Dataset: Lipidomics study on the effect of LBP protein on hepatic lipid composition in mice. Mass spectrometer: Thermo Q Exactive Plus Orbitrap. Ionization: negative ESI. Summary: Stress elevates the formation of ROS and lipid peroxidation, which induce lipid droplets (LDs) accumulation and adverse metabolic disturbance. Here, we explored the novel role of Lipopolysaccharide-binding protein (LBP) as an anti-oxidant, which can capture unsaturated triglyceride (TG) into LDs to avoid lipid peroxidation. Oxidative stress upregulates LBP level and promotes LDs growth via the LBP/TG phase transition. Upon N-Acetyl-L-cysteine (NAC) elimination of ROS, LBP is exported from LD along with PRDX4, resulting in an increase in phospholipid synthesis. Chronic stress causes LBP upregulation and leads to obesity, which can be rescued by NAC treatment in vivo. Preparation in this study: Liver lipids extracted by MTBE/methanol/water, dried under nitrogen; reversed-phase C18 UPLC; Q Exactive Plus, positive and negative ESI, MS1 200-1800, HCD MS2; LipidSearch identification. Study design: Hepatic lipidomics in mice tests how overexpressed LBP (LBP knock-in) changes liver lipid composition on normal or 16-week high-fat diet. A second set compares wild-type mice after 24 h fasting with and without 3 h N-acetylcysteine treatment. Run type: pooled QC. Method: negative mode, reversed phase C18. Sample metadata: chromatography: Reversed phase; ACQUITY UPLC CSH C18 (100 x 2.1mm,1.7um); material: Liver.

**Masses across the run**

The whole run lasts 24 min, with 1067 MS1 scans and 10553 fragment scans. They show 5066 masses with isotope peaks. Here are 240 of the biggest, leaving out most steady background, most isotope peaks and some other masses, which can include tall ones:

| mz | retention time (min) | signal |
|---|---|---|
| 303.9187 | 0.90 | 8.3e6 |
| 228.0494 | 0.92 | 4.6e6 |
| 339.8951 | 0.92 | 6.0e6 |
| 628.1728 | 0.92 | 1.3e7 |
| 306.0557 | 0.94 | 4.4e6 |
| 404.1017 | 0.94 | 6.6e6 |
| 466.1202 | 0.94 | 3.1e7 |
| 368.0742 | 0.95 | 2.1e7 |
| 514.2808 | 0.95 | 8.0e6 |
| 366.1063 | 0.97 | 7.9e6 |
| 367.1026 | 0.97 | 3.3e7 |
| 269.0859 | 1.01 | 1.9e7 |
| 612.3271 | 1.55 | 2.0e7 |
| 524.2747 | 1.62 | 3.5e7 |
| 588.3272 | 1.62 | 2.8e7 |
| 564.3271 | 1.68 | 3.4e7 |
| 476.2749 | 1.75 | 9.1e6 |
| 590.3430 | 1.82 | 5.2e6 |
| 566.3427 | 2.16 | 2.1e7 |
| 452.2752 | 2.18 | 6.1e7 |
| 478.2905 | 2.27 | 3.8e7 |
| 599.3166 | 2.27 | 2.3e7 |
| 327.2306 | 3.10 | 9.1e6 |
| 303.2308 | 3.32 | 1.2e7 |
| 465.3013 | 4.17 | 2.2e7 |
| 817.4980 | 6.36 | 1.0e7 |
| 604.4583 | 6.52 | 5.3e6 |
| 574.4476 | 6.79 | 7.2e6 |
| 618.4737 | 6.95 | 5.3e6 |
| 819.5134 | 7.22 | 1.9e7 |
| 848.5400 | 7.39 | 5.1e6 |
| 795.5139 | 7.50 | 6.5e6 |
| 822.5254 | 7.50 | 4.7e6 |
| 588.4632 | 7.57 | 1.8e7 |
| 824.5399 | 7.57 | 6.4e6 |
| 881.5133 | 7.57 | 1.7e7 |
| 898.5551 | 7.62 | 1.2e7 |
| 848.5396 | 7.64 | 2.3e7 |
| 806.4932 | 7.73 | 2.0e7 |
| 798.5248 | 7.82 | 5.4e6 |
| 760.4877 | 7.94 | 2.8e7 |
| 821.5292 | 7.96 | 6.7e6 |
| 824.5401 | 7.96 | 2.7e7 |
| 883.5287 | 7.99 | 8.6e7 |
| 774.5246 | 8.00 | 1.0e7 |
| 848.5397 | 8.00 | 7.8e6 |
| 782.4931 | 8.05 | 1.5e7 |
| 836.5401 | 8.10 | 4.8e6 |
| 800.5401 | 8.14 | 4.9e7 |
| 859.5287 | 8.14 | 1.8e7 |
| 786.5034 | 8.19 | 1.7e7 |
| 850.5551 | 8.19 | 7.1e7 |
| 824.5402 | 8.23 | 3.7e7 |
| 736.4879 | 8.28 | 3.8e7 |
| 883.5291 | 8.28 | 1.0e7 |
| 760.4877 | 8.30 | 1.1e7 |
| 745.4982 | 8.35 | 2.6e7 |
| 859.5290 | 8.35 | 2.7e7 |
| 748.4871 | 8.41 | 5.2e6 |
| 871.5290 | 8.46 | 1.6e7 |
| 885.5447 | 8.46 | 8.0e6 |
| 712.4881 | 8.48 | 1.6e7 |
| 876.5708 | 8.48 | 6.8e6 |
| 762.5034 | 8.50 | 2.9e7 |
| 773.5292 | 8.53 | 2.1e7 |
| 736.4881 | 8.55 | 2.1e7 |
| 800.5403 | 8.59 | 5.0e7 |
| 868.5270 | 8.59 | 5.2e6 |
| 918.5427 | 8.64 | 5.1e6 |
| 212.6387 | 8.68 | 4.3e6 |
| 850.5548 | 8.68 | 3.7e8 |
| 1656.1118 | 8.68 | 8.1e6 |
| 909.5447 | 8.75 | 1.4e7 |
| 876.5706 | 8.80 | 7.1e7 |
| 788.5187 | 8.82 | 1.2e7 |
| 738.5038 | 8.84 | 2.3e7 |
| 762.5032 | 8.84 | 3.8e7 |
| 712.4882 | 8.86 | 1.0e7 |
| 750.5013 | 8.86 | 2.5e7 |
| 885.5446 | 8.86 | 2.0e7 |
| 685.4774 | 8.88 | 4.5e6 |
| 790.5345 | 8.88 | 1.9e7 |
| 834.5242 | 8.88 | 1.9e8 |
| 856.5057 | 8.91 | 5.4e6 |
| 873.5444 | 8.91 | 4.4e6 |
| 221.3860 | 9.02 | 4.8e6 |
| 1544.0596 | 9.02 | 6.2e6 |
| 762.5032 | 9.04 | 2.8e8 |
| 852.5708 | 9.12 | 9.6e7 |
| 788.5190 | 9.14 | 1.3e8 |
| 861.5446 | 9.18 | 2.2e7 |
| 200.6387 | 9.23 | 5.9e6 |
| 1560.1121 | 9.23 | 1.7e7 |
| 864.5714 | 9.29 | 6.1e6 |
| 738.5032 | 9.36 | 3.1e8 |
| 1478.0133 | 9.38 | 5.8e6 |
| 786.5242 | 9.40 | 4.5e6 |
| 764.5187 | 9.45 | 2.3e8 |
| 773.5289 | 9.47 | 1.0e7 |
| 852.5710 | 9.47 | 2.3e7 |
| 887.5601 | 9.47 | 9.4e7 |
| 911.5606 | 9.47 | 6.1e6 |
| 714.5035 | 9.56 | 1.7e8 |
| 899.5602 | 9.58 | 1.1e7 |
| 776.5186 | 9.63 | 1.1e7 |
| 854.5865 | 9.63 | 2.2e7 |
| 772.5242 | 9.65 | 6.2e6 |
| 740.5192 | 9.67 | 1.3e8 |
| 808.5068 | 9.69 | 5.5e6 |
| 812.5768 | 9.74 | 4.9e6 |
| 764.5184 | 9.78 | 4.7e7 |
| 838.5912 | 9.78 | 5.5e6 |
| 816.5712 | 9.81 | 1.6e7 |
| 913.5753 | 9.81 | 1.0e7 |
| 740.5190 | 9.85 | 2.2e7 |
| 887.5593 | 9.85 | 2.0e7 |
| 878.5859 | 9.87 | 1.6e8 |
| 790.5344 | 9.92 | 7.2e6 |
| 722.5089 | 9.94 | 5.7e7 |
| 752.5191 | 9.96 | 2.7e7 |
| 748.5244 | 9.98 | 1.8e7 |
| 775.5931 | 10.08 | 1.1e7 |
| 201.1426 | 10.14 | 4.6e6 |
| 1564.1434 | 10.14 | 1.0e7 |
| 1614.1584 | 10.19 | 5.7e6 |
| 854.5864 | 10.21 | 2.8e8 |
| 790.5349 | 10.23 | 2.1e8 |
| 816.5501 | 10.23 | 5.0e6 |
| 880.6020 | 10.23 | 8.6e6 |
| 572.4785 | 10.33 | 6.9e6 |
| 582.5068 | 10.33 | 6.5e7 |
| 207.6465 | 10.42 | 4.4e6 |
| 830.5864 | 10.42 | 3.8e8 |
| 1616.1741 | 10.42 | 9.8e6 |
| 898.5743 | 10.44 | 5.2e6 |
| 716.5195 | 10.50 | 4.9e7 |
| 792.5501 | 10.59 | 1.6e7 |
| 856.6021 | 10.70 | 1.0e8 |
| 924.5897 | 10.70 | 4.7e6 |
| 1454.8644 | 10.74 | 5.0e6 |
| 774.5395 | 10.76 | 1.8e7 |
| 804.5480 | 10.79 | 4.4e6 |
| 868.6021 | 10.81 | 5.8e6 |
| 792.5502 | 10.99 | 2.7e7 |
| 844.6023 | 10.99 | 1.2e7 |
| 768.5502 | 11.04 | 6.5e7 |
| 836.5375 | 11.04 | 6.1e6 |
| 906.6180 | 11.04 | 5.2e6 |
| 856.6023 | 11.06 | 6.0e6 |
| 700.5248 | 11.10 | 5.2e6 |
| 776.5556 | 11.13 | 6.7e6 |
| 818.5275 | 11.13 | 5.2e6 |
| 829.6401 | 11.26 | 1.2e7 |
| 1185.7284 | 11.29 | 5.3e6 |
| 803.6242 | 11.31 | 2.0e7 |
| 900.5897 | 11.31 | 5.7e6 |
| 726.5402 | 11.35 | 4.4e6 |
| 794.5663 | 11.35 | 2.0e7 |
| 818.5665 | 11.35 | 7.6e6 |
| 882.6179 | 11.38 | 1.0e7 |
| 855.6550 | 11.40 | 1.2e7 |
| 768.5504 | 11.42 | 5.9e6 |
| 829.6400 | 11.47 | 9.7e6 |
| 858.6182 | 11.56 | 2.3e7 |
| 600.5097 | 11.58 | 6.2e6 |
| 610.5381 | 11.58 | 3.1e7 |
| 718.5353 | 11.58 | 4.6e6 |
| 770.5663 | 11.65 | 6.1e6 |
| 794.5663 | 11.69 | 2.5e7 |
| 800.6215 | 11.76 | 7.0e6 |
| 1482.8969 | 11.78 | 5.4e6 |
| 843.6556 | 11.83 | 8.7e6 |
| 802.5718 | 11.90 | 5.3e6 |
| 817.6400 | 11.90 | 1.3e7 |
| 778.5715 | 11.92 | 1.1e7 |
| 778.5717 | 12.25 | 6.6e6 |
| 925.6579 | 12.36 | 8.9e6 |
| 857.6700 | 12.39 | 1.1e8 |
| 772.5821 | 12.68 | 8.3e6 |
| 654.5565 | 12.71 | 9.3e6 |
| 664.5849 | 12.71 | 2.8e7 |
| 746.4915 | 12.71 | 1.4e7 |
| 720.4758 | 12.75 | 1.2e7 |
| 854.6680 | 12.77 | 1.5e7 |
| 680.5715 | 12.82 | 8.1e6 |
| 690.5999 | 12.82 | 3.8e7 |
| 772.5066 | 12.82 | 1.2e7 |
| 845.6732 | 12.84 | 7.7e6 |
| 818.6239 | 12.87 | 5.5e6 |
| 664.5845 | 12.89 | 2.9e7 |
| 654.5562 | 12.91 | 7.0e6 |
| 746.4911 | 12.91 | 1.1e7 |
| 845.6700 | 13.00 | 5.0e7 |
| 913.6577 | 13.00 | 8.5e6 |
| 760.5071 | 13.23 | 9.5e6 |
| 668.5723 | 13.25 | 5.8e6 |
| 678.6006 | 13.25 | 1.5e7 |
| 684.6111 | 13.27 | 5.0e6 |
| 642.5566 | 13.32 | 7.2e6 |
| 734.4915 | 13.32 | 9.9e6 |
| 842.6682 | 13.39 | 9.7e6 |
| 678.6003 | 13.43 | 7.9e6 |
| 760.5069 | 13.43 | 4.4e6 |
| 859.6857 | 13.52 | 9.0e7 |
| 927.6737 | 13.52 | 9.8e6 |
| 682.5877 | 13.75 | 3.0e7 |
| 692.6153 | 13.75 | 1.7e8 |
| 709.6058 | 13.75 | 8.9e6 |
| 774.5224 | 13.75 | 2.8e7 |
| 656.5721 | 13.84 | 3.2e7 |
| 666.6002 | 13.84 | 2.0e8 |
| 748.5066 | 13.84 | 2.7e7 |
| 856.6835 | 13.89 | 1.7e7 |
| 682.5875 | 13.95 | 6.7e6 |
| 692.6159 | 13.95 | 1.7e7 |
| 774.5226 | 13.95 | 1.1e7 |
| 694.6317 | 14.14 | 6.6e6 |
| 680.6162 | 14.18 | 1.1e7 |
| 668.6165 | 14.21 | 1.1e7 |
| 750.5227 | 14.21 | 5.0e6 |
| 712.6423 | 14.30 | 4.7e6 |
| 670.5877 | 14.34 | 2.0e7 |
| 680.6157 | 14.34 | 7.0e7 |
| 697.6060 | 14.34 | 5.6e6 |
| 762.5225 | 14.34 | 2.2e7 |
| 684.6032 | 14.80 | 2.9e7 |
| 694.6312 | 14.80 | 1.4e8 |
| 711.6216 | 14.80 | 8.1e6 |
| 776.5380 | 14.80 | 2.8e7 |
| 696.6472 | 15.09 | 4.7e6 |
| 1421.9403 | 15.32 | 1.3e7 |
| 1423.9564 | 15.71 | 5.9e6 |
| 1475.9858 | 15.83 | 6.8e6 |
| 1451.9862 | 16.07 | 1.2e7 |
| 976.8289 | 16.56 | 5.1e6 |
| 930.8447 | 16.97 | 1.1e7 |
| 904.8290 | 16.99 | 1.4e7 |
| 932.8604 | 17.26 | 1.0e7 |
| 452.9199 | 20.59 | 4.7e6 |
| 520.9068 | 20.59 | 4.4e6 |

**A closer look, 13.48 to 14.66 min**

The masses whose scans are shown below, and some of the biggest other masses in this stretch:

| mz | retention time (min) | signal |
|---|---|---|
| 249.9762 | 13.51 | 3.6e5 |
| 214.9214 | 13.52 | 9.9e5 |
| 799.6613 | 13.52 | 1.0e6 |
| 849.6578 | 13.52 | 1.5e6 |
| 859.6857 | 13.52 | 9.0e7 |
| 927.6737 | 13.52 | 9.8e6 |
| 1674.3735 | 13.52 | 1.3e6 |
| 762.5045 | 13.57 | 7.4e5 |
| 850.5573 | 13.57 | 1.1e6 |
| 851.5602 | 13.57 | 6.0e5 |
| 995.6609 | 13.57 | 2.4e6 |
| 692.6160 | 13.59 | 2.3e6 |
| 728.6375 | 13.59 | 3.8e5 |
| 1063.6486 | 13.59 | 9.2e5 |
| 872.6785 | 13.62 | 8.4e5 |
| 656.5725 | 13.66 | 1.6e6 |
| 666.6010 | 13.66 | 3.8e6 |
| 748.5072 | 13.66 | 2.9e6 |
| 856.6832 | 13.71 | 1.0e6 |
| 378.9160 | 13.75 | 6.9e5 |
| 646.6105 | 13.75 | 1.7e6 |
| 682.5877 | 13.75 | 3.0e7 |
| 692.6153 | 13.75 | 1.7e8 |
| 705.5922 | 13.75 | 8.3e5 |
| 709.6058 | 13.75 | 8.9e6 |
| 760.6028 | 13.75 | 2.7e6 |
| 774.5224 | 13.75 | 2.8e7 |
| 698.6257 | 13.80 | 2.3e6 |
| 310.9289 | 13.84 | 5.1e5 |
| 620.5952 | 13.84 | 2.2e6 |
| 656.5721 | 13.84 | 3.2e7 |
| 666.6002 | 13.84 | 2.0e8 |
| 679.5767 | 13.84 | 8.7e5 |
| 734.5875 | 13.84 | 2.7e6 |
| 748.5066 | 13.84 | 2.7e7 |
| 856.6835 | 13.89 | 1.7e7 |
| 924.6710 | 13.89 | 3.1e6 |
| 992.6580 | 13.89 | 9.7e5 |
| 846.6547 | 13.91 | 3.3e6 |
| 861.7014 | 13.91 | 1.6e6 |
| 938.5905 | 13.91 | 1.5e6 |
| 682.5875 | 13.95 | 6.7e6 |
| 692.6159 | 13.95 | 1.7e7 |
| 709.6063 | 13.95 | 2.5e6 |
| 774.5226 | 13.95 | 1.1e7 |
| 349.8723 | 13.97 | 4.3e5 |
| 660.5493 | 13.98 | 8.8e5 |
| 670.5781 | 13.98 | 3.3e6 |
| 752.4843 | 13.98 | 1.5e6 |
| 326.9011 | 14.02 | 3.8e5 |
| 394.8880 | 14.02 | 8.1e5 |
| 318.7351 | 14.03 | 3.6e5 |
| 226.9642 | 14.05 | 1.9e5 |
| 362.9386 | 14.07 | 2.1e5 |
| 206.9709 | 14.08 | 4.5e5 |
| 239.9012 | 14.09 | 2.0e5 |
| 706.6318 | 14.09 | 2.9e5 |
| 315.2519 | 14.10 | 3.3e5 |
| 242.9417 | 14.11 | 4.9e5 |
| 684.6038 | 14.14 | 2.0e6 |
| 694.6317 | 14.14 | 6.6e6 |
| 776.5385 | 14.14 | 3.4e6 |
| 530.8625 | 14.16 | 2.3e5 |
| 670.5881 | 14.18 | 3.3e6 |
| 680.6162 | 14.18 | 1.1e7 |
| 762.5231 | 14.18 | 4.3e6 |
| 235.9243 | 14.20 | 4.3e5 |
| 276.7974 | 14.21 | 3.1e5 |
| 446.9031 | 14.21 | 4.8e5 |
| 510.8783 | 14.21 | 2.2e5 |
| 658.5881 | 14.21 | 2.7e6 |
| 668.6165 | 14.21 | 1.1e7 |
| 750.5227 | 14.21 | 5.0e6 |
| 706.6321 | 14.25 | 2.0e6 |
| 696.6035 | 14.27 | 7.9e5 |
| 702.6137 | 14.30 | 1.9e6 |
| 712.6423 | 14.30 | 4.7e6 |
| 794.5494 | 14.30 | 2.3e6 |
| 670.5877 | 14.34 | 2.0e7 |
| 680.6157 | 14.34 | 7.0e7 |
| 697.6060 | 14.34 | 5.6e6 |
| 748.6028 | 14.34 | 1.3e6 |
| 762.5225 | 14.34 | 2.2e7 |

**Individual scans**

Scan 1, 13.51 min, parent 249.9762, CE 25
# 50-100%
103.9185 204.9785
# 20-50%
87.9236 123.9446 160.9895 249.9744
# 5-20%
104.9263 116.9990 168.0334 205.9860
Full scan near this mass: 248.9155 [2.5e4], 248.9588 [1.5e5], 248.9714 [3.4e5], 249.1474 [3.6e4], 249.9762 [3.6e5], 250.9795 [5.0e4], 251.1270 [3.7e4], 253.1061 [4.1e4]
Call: Reads as inorganic or metal-containing ion.

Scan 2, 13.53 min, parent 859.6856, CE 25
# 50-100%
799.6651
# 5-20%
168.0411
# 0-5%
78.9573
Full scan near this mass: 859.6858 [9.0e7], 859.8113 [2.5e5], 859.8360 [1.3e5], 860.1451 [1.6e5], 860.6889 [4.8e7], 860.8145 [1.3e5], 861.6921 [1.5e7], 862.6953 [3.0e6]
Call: Likely formula C47H95N2O6P ([M+HCOO]-, ion C48H96N2O8P-).
Annotated peaks:
- 168.0411 C4H11NO4P-
- 799.6651 C46H92N2O6P-

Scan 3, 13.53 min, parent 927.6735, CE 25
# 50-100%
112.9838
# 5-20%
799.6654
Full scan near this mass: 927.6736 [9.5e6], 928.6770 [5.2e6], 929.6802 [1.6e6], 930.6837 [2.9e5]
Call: Comes out with scan 2, and the two masses fit one molecule, C47H95N2O6P, as [M+HCOO]- there and [M+HCOO+HCOONa]- here. That would make the ion C49H97N2NaO10P-.
Annotated peaks:
- 112.9838 C2H2NaO4-
- 799.6654 C46H92N2O6P-

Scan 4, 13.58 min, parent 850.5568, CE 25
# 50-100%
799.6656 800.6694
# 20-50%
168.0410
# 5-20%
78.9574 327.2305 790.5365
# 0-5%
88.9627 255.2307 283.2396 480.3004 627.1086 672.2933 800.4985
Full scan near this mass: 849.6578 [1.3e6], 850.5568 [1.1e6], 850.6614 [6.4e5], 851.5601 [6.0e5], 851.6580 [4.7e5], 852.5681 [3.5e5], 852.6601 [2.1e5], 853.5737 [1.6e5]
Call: Ion formula C47H81NO10P-; adduct and structure open. This scan alone may not settle the call. Much of the strong signal is not assigned to this ion.

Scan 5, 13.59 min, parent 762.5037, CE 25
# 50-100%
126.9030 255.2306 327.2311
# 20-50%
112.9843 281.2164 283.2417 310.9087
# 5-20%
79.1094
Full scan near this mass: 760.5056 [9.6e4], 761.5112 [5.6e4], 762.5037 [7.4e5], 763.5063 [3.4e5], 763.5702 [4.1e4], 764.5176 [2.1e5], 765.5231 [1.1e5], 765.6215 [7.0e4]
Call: Ion formula C43H73NO8P-; adduct and structure open. This scan alone may not settle the call.
Annotated peaks:
- 255.2306 C16H31O2-
- 283.2417 C21H31-
- 327.2311 C22H31O2-

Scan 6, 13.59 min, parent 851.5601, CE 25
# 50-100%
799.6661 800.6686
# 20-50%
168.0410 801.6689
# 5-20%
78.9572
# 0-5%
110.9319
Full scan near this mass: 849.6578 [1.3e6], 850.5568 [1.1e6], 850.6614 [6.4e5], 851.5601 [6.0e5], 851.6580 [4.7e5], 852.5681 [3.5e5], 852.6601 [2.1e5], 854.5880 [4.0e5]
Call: Tentative composition C47H81NO10P-. The selected precursor is its M+1 isotope peak.

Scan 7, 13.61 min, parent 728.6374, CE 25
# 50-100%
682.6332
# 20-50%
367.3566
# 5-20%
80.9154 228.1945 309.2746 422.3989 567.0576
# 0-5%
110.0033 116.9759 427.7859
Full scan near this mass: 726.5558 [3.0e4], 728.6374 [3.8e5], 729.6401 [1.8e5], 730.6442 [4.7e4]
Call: Tentative composition C43H86NO7-.

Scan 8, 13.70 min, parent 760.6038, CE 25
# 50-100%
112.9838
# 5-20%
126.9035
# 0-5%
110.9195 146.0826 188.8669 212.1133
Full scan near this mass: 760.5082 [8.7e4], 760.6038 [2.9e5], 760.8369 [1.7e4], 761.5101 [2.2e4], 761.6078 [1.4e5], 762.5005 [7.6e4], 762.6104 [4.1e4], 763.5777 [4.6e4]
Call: Likely the lipid Cer 42:2;O2 (C42H81NO3, [M+CF3COO]-). Another ion of the same compound would help confirm this.
Annotated peaks:
- 112.9838 C2F3O2-

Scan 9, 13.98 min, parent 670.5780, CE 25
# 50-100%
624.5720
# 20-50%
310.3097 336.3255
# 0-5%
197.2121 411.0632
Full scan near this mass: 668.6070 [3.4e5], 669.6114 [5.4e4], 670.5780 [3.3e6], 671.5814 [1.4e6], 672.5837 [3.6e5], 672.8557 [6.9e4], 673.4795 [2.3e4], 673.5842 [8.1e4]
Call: Precursor loses CH2O2 to 624.5720. Formula candidates: C40H80NO4S-, score 0.25. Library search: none.

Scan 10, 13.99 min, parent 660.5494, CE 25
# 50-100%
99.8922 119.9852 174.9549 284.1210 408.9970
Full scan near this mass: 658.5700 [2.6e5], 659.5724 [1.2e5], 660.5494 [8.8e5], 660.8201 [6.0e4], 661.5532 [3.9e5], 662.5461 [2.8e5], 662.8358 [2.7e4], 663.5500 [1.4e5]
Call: Reads as inorganic or metal-containing ion.

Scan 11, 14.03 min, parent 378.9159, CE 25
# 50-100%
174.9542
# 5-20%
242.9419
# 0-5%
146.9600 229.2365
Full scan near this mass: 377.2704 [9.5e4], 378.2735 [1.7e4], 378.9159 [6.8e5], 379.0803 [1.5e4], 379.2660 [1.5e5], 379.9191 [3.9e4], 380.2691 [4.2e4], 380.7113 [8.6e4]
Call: Reads as inorganic or metal-containing ion.

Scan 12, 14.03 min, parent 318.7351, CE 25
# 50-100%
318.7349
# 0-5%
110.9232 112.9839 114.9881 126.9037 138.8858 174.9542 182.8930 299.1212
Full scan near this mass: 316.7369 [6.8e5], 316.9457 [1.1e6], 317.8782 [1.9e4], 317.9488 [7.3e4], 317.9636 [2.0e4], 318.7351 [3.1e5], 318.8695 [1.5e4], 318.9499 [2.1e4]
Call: Reads as inorganic or metal-containing ion.

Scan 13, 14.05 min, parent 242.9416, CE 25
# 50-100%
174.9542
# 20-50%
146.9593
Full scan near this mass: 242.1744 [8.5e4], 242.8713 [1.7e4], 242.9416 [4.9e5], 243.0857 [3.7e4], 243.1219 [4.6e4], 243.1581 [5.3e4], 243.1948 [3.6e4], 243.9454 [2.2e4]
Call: Reads as inorganic or metal-containing ion. This scan alone may not settle the call.

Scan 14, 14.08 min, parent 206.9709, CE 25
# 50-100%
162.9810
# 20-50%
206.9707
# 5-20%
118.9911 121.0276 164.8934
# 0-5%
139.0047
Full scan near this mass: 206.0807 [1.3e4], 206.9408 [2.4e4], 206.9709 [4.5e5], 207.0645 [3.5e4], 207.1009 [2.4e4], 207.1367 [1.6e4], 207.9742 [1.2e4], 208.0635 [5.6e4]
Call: Reads as inorganic or metal-containing ion. This scan alone may not settle the call.

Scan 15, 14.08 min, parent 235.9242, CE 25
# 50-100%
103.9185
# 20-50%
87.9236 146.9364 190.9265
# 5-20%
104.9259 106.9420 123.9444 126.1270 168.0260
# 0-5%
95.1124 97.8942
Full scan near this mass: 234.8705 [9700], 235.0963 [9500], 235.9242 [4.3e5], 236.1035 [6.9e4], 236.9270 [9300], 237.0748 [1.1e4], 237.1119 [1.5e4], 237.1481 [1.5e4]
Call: Reads as inorganic or metal-containing ion.

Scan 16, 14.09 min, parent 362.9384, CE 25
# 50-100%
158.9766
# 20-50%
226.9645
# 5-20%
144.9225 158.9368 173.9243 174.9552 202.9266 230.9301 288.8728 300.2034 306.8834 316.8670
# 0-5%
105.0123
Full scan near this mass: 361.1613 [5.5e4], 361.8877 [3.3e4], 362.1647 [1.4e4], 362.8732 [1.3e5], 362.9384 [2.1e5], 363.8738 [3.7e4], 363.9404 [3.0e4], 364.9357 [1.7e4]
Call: Reads as inorganic or metal-containing ion.

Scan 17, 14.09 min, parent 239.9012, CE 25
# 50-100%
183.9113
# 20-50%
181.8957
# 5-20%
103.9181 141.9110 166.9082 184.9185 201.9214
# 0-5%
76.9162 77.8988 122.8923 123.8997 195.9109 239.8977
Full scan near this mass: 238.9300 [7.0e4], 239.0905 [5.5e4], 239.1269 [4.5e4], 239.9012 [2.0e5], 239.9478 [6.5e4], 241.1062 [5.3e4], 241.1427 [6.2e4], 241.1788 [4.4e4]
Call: Reads as inorganic or metal-containing ion.

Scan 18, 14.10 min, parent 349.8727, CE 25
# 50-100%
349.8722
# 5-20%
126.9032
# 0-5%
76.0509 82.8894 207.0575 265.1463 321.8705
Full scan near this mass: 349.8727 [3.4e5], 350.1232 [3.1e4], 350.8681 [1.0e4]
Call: Reads as inorganic or metal-containing ion. This scan alone may not settle the call.

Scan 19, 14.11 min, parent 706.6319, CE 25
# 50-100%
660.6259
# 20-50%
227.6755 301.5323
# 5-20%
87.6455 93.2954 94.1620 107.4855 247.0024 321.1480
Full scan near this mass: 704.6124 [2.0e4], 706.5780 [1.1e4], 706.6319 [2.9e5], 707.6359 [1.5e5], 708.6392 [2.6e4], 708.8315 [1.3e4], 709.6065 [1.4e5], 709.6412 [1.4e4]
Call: Ion formula C44H84NO5-; adduct and structure open.

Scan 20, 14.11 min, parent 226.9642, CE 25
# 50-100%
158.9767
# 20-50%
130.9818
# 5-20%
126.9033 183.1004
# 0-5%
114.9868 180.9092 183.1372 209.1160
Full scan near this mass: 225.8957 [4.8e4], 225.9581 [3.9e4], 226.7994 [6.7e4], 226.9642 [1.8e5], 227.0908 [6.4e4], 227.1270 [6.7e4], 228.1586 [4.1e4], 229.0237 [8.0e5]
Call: Reads as inorganic or metal-containing ion. The spectrum may be mixed.

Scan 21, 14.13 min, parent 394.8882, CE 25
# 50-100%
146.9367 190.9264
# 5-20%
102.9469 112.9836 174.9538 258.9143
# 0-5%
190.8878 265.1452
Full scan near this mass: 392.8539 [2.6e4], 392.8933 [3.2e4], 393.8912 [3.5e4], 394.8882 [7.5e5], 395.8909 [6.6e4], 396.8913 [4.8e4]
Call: Reads as inorganic or metal-containing ion.

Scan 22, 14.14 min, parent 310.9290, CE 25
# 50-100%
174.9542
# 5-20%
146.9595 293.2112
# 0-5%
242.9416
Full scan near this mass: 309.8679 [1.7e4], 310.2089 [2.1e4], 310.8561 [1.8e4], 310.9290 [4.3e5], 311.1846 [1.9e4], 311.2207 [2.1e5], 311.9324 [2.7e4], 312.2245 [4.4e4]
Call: Reads as inorganic or metal-containing ion.

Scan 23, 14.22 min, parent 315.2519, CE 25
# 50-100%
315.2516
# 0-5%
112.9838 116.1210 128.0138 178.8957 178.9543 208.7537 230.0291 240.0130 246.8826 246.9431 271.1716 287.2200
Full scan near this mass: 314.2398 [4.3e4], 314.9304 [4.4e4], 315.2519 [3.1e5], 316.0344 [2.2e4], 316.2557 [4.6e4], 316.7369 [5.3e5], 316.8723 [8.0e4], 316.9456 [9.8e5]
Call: Tentative composition C18H35O4-. Another ion of the same compound would help confirm this.

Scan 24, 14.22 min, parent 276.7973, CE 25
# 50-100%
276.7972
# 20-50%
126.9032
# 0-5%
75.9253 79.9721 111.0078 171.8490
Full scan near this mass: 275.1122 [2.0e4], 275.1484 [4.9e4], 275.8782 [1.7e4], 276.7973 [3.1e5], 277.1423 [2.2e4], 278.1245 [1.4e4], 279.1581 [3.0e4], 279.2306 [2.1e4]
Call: Reads as inorganic or metal-containing ion.

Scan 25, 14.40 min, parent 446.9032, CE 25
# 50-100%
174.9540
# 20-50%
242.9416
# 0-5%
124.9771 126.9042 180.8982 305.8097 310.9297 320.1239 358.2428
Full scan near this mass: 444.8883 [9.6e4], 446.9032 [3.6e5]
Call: Reads as inorganic or metal-containing ion.

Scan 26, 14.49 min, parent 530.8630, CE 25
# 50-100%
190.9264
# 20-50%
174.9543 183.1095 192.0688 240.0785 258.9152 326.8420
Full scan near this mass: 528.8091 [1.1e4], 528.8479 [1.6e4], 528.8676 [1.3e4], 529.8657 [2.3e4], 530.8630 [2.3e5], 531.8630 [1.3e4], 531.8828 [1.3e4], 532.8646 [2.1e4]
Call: Reads as inorganic or metal-containing ion.

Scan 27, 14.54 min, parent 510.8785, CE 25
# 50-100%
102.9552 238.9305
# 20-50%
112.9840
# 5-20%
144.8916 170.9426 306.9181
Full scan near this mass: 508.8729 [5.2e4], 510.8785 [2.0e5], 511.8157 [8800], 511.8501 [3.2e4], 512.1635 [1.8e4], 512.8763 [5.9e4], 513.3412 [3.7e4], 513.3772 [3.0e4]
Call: Reads as inorganic or metal-containing ion.

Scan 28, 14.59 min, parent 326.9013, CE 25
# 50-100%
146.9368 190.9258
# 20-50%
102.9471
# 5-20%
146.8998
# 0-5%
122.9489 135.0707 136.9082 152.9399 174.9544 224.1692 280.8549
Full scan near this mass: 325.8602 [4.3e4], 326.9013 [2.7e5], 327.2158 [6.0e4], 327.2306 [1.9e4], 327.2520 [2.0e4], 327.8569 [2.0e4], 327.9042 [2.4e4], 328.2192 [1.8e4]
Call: Reads as inorganic or metal-containing ion.

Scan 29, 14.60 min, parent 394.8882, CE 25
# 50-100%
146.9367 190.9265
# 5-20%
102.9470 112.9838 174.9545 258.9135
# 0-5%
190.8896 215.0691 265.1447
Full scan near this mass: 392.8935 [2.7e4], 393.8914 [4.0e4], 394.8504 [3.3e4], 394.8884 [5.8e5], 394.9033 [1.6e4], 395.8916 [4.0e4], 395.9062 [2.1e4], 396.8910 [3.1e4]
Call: Reads as inorganic or metal-containing ion.

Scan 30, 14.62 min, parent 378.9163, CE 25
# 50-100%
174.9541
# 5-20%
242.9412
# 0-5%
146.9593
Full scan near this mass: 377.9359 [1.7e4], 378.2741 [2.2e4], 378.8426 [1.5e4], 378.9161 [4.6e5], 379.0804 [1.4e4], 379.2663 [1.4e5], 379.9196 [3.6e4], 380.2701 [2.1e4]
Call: Reads as inorganic or metal-containing ion.

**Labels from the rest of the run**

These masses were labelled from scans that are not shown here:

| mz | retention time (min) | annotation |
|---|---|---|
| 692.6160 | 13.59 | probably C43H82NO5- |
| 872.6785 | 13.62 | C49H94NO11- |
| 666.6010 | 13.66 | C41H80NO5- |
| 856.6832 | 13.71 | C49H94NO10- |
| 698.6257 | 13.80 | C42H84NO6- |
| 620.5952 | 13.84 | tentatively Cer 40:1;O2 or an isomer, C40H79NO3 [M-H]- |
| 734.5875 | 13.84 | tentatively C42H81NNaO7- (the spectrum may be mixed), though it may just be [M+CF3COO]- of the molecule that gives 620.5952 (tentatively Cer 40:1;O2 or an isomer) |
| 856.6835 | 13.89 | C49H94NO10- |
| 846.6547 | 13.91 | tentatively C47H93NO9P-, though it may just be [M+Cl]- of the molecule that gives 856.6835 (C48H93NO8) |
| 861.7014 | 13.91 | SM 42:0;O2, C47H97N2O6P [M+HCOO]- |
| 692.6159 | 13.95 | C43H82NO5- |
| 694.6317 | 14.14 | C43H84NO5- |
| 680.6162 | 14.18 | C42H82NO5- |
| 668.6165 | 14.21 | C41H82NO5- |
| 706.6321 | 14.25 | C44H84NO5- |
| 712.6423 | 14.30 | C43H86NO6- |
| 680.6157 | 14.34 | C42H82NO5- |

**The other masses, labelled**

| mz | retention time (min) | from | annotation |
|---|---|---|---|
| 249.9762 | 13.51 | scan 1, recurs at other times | probably an inorganic or metal-containing ion (perhaps background, or a peak's tail) |
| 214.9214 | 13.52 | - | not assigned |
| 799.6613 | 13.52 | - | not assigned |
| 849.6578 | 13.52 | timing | probably [M+Cl]- of the molecule that gives 859.6857 (C47H95N2O6P) |
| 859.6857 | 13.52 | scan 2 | probably C47H95N2O6P [M+HCOO]- |
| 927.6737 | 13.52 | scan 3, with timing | probably [M+HCOO+HCOONa]- of the molecule that gives 859.6857 (C47H95N2O6P) |
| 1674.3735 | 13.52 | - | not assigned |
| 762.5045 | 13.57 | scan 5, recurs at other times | probably C43H73NO8P- (perhaps background, or a peak's tail) |
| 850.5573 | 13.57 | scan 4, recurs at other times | probably C47H81NO10P- (the spectrum may be mixed) (perhaps background, or a peak's tail) |
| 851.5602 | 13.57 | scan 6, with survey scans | probably an isotope peak of 850.5573 |
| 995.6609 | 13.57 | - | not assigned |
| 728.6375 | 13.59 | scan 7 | tentatively C43H86NO7- |
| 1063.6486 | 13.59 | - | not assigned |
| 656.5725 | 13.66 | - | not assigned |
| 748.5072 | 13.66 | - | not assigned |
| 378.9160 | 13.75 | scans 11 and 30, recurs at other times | probably an inorganic or metal-containing ion (perhaps background, or a peak's tail) |
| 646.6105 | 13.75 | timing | probably [M-H]- of the molecule that gives 760.6028 (likely Cer 42:2;O2) |
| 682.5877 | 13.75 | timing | probably [M+Cl]- of the molecule that gives 760.6028 (likely Cer 42:2;O2) |
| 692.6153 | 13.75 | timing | probably [M+HCOO]- of the molecule that gives 760.6028 (likely Cer 42:2;O2) |
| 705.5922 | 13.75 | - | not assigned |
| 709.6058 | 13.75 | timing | probably [M+NO3]- of the molecule that gives 760.6028 (likely Cer 42:2;O2) |
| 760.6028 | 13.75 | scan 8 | likely Cer 42:2;O2, C42H81NO3 [M+CF3COO]- |
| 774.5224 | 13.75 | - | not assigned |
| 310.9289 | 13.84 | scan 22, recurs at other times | probably an inorganic or metal-containing ion (perhaps background, or a peak's tail) |
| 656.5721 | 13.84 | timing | probably [M+Cl]- of the molecule that gives 620.5952 (tentatively Cer 40:1;O2 or an isomer) |
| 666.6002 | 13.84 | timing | probably [M+HCOO]- of the molecule that gives 620.5952 (tentatively Cer 40:1;O2 or an isomer) |
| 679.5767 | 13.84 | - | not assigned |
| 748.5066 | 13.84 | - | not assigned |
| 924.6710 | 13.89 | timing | probably [M+HCOO+HCOONa]- of the molecule that gives 856.6835 (C48H93NO8) |
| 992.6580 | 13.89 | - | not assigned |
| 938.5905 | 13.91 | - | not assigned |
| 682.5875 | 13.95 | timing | probably [M+Cl]- of the molecule that gives 692.6159 (C42H81NO3) |
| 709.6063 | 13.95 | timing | probably [M+NO3]- of the molecule that gives 692.6159 (C42H81NO3) |
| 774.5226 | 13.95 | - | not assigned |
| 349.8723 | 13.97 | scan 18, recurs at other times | probably an inorganic or metal-containing ion (perhaps background, or a peak's tail) |
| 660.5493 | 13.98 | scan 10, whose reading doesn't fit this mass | not assigned |
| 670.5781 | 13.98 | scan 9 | not assigned |
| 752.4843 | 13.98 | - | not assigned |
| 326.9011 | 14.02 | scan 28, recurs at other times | probably an inorganic or metal-containing ion (perhaps background, or a peak's tail) |
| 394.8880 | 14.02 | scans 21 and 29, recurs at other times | probably an inorganic or metal-containing ion (perhaps background, or a peak's tail) |
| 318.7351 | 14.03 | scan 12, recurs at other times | probably an inorganic or metal-containing ion (perhaps background, or a peak's tail) |
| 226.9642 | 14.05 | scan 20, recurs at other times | probably an inorganic or metal-containing ion (perhaps background, or a peak's tail) |
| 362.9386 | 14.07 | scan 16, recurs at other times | probably an inorganic or metal-containing ion (perhaps background, or a peak's tail) |
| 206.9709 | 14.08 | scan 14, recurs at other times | probably an inorganic or metal-containing ion (perhaps background, or a peak's tail) |
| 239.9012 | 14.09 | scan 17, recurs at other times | probably an inorganic or metal-containing ion (perhaps background, or a peak's tail) |
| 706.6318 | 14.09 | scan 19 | probably C44H84NO5- |
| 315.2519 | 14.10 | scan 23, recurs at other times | tentatively C18H35O4- (perhaps background, or a peak's tail) |
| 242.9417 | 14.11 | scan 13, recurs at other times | probably an inorganic or metal-containing ion (perhaps background, or a peak's tail) |
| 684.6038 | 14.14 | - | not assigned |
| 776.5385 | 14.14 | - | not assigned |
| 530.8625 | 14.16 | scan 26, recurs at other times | probably an inorganic or metal-containing ion (perhaps background, or a peak's tail) |
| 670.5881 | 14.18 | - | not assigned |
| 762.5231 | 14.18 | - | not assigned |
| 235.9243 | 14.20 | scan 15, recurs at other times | probably an inorganic or metal-containing ion (perhaps background, or a peak's tail) |
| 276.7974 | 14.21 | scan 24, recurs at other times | probably an inorganic or metal-containing ion (perhaps background, or a peak's tail) |
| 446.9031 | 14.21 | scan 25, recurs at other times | probably an inorganic or metal-containing ion (perhaps background, or a peak's tail) |
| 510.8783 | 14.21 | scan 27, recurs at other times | probably an inorganic or metal-containing ion (perhaps background, or a peak's tail) |
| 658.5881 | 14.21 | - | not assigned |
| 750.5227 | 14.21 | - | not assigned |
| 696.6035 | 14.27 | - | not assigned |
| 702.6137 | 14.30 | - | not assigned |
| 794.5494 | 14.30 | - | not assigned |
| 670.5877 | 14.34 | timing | probably [M+Cl]- of the molecule that gives 680.6157 (C41H81NO3) |
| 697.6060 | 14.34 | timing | probably [M+NO3]- of the molecule that gives 680.6157 (C41H81NO3) |
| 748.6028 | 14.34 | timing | probably [M+HCOO+HCOONa]- of the molecule that gives 680.6157 (C41H81NO3) |
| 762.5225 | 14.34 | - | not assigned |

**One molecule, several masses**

- At 13.52 min, 3 masses probably come from one molecule, C47H95N2O6P: 859.6857 [M+HCOO]-, 849.6578 [M+Cl]- and 927.6737 [M+HCOO+HCOONa]-.
- At 13.75 min, 5 masses probably come from one molecule, likely Cer 42:2;O2 (C42H81NO3): 760.6028 [M+CF3COO]-, 646.6105 [M-H]-, 692.6153 [M+HCOO]-, 682.5877 [M+Cl]- and 709.6058 [M+NO3]-.
- At 13.84 min, 3 masses probably come from one molecule, tentatively Cer 40:1;O2 or an isomer (C40H79NO3): 620.5952 [M-H]-, 666.6002 [M+HCOO]- and 656.5721 [M+Cl]-.
- At 13.89 min, 2 masses probably come from one molecule, C48H93NO8: 856.6835 [M+HCOO]- and 924.6710 [M+HCOO+HCOONa]-.
- At 13.95 min, 3 masses probably come from one molecule, C42H81NO3: 692.6159 [M+HCOO]-, 682.5875 [M+Cl]- and 709.6063 [M+NO3]-.
- At 14.34 min, 4 masses probably come from one molecule, C41H81NO3: 680.6157 [M+HCOO]-, 670.5877 [M+Cl]-, 697.6060 [M+NO3]- and 748.6028 [M+HCOO+HCOONa]-.